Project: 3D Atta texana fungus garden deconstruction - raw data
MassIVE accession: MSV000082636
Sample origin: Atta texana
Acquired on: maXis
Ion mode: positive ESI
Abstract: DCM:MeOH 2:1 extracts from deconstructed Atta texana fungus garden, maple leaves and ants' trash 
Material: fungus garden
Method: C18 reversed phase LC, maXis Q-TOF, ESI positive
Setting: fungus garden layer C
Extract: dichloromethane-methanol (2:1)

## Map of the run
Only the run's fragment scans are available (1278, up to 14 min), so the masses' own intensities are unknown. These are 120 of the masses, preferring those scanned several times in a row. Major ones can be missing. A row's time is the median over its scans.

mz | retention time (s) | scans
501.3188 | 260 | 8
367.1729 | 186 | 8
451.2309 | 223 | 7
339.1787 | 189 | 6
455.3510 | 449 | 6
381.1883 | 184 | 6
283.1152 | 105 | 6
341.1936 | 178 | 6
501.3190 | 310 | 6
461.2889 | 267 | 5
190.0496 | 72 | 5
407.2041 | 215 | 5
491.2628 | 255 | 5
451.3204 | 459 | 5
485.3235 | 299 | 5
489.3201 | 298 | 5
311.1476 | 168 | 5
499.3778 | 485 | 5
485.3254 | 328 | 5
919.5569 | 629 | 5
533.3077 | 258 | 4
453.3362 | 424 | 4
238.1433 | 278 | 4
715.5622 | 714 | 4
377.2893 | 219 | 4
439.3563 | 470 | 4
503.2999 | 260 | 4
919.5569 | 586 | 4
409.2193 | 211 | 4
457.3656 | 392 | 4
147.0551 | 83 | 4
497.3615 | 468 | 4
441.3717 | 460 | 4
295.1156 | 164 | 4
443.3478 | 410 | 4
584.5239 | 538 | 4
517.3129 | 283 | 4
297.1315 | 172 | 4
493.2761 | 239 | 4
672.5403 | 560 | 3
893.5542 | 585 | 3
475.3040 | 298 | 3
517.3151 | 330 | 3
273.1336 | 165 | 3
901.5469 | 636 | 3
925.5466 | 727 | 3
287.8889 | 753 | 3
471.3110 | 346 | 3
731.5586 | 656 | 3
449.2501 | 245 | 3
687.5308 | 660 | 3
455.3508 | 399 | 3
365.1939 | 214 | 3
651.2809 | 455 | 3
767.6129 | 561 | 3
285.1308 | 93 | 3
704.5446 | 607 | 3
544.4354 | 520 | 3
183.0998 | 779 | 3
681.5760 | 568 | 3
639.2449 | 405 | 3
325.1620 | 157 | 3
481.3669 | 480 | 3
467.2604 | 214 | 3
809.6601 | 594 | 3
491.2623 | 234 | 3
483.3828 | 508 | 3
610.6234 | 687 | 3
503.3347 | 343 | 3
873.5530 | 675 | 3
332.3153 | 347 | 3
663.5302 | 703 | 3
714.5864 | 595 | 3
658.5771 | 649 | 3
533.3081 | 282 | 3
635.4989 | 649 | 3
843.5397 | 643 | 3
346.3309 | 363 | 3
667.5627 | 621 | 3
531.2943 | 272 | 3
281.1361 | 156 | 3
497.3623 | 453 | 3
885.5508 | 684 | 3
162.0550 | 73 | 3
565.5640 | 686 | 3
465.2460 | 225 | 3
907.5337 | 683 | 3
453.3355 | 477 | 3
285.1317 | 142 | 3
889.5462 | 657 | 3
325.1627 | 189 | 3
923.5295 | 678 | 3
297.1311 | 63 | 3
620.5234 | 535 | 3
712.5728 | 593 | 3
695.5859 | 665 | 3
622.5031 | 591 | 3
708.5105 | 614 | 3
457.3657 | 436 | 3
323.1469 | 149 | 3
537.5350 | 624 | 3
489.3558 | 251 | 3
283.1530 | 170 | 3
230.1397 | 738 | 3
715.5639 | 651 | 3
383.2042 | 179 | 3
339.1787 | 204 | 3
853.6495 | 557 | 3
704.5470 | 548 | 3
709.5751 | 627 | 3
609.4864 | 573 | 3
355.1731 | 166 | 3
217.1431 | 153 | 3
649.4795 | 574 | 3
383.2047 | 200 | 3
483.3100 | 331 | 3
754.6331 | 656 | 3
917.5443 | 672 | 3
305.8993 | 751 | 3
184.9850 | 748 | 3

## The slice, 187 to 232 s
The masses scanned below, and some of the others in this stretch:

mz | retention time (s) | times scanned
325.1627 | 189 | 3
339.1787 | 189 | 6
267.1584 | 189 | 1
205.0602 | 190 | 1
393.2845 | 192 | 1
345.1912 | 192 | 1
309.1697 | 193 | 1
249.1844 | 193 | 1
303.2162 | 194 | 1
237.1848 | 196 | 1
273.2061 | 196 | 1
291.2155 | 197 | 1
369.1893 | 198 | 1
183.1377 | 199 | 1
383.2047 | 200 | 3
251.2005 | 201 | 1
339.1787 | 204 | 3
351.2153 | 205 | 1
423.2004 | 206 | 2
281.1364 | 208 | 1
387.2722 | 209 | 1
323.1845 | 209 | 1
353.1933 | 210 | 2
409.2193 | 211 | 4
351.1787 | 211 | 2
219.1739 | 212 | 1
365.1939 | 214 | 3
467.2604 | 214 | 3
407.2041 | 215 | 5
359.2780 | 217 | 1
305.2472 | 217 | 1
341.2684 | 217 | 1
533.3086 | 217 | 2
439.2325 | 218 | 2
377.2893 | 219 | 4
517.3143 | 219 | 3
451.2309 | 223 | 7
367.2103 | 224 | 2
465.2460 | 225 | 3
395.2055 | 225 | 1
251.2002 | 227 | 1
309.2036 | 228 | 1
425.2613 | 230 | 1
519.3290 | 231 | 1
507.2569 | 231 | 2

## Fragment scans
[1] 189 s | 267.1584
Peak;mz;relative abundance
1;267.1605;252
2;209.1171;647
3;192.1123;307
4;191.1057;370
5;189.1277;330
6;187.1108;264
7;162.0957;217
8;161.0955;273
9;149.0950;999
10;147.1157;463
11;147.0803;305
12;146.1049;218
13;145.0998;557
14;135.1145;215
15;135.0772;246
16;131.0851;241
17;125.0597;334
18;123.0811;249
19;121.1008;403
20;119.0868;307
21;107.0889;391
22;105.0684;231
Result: The ion is C15H23O4+.
Peak formulas, by exact mass: m/z 267.1605 C15H23O4+ precursor | m/z 209.1171 C12H17O3+ (loss of C3H6O) | m/z 191.1057 C12H15O2+ (loss of C3H8O2) | m/z 189.1277 C13H17O+ (loss of C2H6O3) | m/z 187.1108 C13H15O+ | m/z 161.0955 C11H13O+ | m/z 149.0950 C10H13O+ | m/z 147.0803 C10H11O+ | m/z 131.0851 C10H11+ | m/z 125.0597 C7H9O2+ | m/z 123.0811 C8H11O+

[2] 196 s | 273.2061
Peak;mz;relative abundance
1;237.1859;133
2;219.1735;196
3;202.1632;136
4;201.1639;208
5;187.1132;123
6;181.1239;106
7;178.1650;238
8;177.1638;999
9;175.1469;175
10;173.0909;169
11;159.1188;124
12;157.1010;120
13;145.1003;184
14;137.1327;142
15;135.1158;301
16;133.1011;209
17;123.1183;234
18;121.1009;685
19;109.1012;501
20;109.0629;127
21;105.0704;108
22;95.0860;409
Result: C15H29O4+; most likely C15H28O4 as [M+H]+. No structure assigned.
Peak formulas, by exact mass: m/z 237.1859 C15H25O2+ (loss of 2 H2O) | m/z 219.1735 C15H23O+ (loss of 3 H2O) | m/z 201.1639 C15H21+ | m/z 177.1638 C13H21+ | m/z 157.1010 C12H13+ | m/z 137.1327 C10H17+ | m/z 109.1012 C8H13+ | m/z 105.0704 C8H9+ | m/z 95.0860 C7H11+

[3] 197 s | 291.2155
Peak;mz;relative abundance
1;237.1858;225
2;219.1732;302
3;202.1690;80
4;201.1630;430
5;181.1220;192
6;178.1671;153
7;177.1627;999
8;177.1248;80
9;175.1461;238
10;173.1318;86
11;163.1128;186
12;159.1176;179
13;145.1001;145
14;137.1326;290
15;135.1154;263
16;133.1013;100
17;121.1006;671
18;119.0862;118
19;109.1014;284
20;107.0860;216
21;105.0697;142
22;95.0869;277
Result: C15H31O5+; most likely C15H30O5 as [M+H]+. No structure assigned.
Peak formulas, by exact mass: m/z 237.1858 C15H25O2+ (loss of 3 H2O) | m/z 219.1732 C15H23O+ | m/z 201.1630 C15H21+ | m/z 177.1627 C13H21+ | m/z 173.1318 C13H17+ | m/z 159.1176 C12H15+ | m/z 137.1326 C10H17+ | m/z 119.0862 C9H11+ | m/z 109.1014 C8H13+ | m/z 107.0860 C8H11+ | m/z 105.0697 C8H9+

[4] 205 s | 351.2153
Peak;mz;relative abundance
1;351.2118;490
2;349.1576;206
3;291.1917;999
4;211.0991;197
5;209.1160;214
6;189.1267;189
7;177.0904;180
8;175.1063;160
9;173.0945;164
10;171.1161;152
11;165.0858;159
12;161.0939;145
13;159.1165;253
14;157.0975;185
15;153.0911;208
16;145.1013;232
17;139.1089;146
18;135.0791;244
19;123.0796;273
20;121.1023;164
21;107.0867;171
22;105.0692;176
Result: The ion is C20H31O5+.

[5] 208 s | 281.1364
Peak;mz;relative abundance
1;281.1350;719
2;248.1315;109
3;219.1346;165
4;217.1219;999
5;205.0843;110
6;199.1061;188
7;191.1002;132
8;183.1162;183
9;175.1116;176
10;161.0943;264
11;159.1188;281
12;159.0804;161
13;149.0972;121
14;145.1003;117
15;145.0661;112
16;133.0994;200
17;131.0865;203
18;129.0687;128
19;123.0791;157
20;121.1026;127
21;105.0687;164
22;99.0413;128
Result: No formula scored well. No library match.

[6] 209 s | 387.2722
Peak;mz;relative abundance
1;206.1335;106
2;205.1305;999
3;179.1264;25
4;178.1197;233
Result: The ion is C20H36N4NaO2+.
Peak formulas, by exact mass: m/z 205.1305 C10H18N2NaO+ | m/z 178.1197 C9H17NNaO+

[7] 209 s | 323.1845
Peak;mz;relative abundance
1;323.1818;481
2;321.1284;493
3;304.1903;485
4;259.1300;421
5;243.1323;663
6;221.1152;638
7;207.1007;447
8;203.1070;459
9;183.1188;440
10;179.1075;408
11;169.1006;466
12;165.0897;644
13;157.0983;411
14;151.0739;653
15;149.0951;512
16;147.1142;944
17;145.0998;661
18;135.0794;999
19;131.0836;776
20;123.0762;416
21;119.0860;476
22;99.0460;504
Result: Tentative composition C18H27O5+.

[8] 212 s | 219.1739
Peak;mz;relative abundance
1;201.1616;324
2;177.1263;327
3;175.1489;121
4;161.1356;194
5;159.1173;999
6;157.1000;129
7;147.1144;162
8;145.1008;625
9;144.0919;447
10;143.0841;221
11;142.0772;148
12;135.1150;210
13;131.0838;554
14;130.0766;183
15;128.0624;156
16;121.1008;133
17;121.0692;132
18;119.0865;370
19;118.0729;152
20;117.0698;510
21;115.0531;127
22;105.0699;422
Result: The ion is C15H23O+.

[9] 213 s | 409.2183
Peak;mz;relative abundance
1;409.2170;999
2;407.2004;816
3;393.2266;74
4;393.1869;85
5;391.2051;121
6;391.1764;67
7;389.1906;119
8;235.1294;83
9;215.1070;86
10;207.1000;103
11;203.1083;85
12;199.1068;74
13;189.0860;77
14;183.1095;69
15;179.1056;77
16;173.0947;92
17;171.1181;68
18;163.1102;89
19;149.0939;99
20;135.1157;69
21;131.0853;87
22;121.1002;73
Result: Tentative composition C20H34NaO7+. This scan alone may not settle the call.

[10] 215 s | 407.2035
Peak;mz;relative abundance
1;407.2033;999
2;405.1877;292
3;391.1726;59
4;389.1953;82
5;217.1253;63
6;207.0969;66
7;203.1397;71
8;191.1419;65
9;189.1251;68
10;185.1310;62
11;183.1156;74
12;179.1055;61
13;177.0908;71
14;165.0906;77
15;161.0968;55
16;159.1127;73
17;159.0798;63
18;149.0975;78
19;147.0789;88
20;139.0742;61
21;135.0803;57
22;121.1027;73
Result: Tentative composition C20H32NaO7+.

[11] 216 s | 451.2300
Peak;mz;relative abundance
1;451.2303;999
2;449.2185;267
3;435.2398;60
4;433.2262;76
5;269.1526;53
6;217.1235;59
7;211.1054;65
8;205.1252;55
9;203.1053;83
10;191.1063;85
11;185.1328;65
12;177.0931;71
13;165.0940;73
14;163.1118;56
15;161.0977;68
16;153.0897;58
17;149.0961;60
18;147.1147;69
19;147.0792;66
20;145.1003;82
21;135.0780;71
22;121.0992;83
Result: Tentative composition C24H35O8+. This scan alone may not settle the call.

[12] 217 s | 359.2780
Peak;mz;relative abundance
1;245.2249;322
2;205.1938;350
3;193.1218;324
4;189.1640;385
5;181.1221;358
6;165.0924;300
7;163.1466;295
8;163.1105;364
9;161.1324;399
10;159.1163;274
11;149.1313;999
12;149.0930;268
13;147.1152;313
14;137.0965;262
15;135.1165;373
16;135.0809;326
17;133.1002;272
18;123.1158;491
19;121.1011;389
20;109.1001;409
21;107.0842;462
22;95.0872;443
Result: Tentative composition C20H39O5+.

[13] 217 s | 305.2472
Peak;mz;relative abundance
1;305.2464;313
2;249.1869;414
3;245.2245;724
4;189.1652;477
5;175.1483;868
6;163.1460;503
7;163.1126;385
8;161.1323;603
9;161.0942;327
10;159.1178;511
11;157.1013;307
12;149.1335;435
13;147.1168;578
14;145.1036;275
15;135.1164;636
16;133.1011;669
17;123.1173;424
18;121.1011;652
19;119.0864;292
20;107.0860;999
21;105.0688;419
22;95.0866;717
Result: The ion is C20H33O2+.
Peak formulas, by exact mass: m/z 305.2464 C20H33O2+ precursor | m/z 175.1483 C13H19+ | m/z 163.1126 C11H15O+ | m/z 161.1323 C12H17+ | m/z 157.1013 C12H13+ | m/z 123.1173 C9H15+ | m/z 119.0864 C9H11+ | m/z 107.0860 C8H11+

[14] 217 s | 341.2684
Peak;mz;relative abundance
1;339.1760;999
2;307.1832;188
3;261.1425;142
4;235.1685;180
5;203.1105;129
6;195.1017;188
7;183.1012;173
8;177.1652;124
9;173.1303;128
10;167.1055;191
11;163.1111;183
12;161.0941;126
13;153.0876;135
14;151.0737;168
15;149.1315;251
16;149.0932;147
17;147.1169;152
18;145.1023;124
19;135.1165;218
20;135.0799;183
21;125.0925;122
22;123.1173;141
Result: Tentative composition C20H37O4+. Much of the strong signal is not assigned to this ion.

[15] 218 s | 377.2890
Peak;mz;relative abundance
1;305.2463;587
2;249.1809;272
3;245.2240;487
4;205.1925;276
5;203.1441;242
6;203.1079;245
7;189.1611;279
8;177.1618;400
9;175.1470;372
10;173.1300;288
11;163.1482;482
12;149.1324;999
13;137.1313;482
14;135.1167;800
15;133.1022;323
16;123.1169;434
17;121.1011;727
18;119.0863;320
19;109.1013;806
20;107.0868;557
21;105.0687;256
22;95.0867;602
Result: Tentative composition C20H41O6+. This ion alone may not settle the call.

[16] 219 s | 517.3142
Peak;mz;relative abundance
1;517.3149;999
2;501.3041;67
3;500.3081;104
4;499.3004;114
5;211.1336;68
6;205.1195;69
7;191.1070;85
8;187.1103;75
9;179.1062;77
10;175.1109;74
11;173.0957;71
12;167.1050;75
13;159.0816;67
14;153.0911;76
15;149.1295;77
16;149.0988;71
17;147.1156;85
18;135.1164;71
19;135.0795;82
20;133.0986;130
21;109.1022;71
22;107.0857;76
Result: The ion is C30H45O7+. This scan alone may not settle the call.

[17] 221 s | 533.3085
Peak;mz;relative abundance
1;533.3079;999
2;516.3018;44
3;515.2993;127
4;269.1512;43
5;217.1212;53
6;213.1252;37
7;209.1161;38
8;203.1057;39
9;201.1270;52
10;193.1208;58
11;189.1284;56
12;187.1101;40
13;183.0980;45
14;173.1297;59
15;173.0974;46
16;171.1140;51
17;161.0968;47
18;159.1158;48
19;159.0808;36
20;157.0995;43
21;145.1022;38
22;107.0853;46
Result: Tentative composition C28H46NaO8+.
Peak formulas, by exact mass: m/z 533.3079 C28H46NaO8+ precursor | m/z 515.2993 C28H44NaO7+ (loss of H2O) | m/z 269.1512 C16H22NaO2+ | m/z 217.1212 C14H17O2+ | m/z 213.1252 C13H18NaO+ | m/z 209.1161 C12H17O3+ | m/z 203.1057 C13H15O2+ | m/z 201.1270 C14H17O+ | m/z 187.1101 C11H16NaO+ | m/z 183.0980 C8H16NaO3+ | m/z 161.0968 C11H13O+ | m/z 159.1158 C12H15+ | m/z 159.0808 C11H11O+ | m/z 107.0853 C8H11+

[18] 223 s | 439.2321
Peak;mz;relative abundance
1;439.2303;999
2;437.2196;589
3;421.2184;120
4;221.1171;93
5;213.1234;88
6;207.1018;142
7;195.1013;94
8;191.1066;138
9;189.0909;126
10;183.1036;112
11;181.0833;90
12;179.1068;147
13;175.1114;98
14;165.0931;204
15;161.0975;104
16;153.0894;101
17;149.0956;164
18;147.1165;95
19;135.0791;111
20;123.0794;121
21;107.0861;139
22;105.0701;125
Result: Tentative composition C21H36NaO8+. This scan alone may not settle the call.
Peak formulas, by exact mass: m/z 439.2303 C21H36NaO8+ precursor | m/z 421.2184 C21H34NaO7+ (loss of H2O) | m/z 221.1171 C13H17O3+ | m/z 207.1018 C12H15O3+ | m/z 195.1013 C11H15O3+ | m/z 191.1066 C12H15O2+ | m/z 189.0909 C12H13O2+ | m/z 181.0833 C8H14NaO3+ | m/z 179.1068 C11H15O2+ | m/z 175.1114 C12H15O+ | m/z 153.0894 C7H14NaO2+ | m/z 149.0956 C10H13O+ | m/z 123.0794 C8H11O+ | m/z 107.0861 C8H11+ | m/z 105.0701 C8H9+

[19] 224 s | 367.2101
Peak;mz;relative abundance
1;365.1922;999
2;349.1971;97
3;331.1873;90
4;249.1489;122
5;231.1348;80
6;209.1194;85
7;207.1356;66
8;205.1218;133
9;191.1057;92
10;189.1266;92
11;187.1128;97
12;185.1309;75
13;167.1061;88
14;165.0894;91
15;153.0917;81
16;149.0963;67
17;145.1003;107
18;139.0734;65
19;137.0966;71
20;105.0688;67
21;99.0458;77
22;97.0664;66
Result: Tentative composition C20H31O6+. Much of the strong signal is not assigned to this ion.

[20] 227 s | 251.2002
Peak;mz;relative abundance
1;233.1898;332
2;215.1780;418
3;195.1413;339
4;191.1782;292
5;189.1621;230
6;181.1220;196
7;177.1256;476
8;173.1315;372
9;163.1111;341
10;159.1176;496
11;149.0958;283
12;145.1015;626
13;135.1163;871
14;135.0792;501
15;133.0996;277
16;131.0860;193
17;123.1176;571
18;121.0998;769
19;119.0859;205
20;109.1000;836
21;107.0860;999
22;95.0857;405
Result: The ion is C16H27O2+. This scan alone may not settle the call.

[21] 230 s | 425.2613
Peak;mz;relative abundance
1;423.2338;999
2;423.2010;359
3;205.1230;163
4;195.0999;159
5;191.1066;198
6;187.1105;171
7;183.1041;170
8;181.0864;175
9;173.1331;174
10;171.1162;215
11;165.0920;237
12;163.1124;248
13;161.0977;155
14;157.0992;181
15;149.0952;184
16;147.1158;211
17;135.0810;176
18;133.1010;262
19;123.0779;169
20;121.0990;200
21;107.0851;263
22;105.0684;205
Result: Small ions: 173.1331 C13H17+, 171.1162 C13H15+, 163.1124 C11H15O+, 135.0810 C9H11O+, 107.0851 C8H11+. No formula scored well. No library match.

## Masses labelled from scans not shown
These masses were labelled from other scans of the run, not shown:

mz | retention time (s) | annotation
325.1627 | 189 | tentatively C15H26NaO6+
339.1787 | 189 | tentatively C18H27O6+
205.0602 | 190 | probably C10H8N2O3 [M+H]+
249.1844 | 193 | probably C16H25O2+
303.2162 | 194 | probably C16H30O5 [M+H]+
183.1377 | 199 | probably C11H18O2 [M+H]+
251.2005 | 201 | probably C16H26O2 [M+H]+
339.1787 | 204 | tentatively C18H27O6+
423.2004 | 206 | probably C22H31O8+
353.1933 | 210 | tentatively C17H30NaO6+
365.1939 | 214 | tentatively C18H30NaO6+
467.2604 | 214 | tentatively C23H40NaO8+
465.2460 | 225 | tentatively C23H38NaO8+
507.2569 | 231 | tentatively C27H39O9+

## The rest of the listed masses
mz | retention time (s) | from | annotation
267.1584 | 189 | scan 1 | C15H23O4+
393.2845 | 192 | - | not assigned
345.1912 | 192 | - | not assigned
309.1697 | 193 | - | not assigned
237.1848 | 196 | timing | probably [M+H-2H2O]+ of the molecule that gives 273.2061 (C15H28O4)
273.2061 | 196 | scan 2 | probably C15H28O4 [M+H]+
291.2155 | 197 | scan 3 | probably C15H30O5 [M+H]+
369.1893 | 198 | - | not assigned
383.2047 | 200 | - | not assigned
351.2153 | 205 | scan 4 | probably C20H31O5+
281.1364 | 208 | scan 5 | not assigned
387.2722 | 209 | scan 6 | C20H36N4NaO2+
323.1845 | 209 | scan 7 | tentatively C18H27O5+
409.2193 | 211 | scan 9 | tentatively C20H34NaO7+
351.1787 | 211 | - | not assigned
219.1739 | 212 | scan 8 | probably C15H23O+
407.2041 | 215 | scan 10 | tentatively C20H32NaO7+
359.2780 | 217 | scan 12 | tentatively C20H39O5+
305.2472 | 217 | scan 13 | C20H33O2+
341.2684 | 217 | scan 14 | tentatively C20H37O4+ (the spectrum may be mixed)
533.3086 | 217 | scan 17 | tentatively C28H46NaO8+
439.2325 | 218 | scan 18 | tentatively C21H36NaO8+
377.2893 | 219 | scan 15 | tentatively C20H41O6+
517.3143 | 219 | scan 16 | probably C30H45O7+
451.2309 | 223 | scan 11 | tentatively C24H35O8+
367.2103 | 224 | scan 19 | tentatively C20H31O6+ (the spectrum may be mixed)
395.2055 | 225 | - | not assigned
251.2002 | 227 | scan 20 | probably C16H27O2+
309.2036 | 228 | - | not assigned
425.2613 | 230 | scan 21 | not assigned
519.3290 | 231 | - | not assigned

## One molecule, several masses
- At 196 s, 2 masses probably come from one molecule, C15H28O4: 273.2061 [M+H]+ and 237.1848 [M+H-2H2O]+.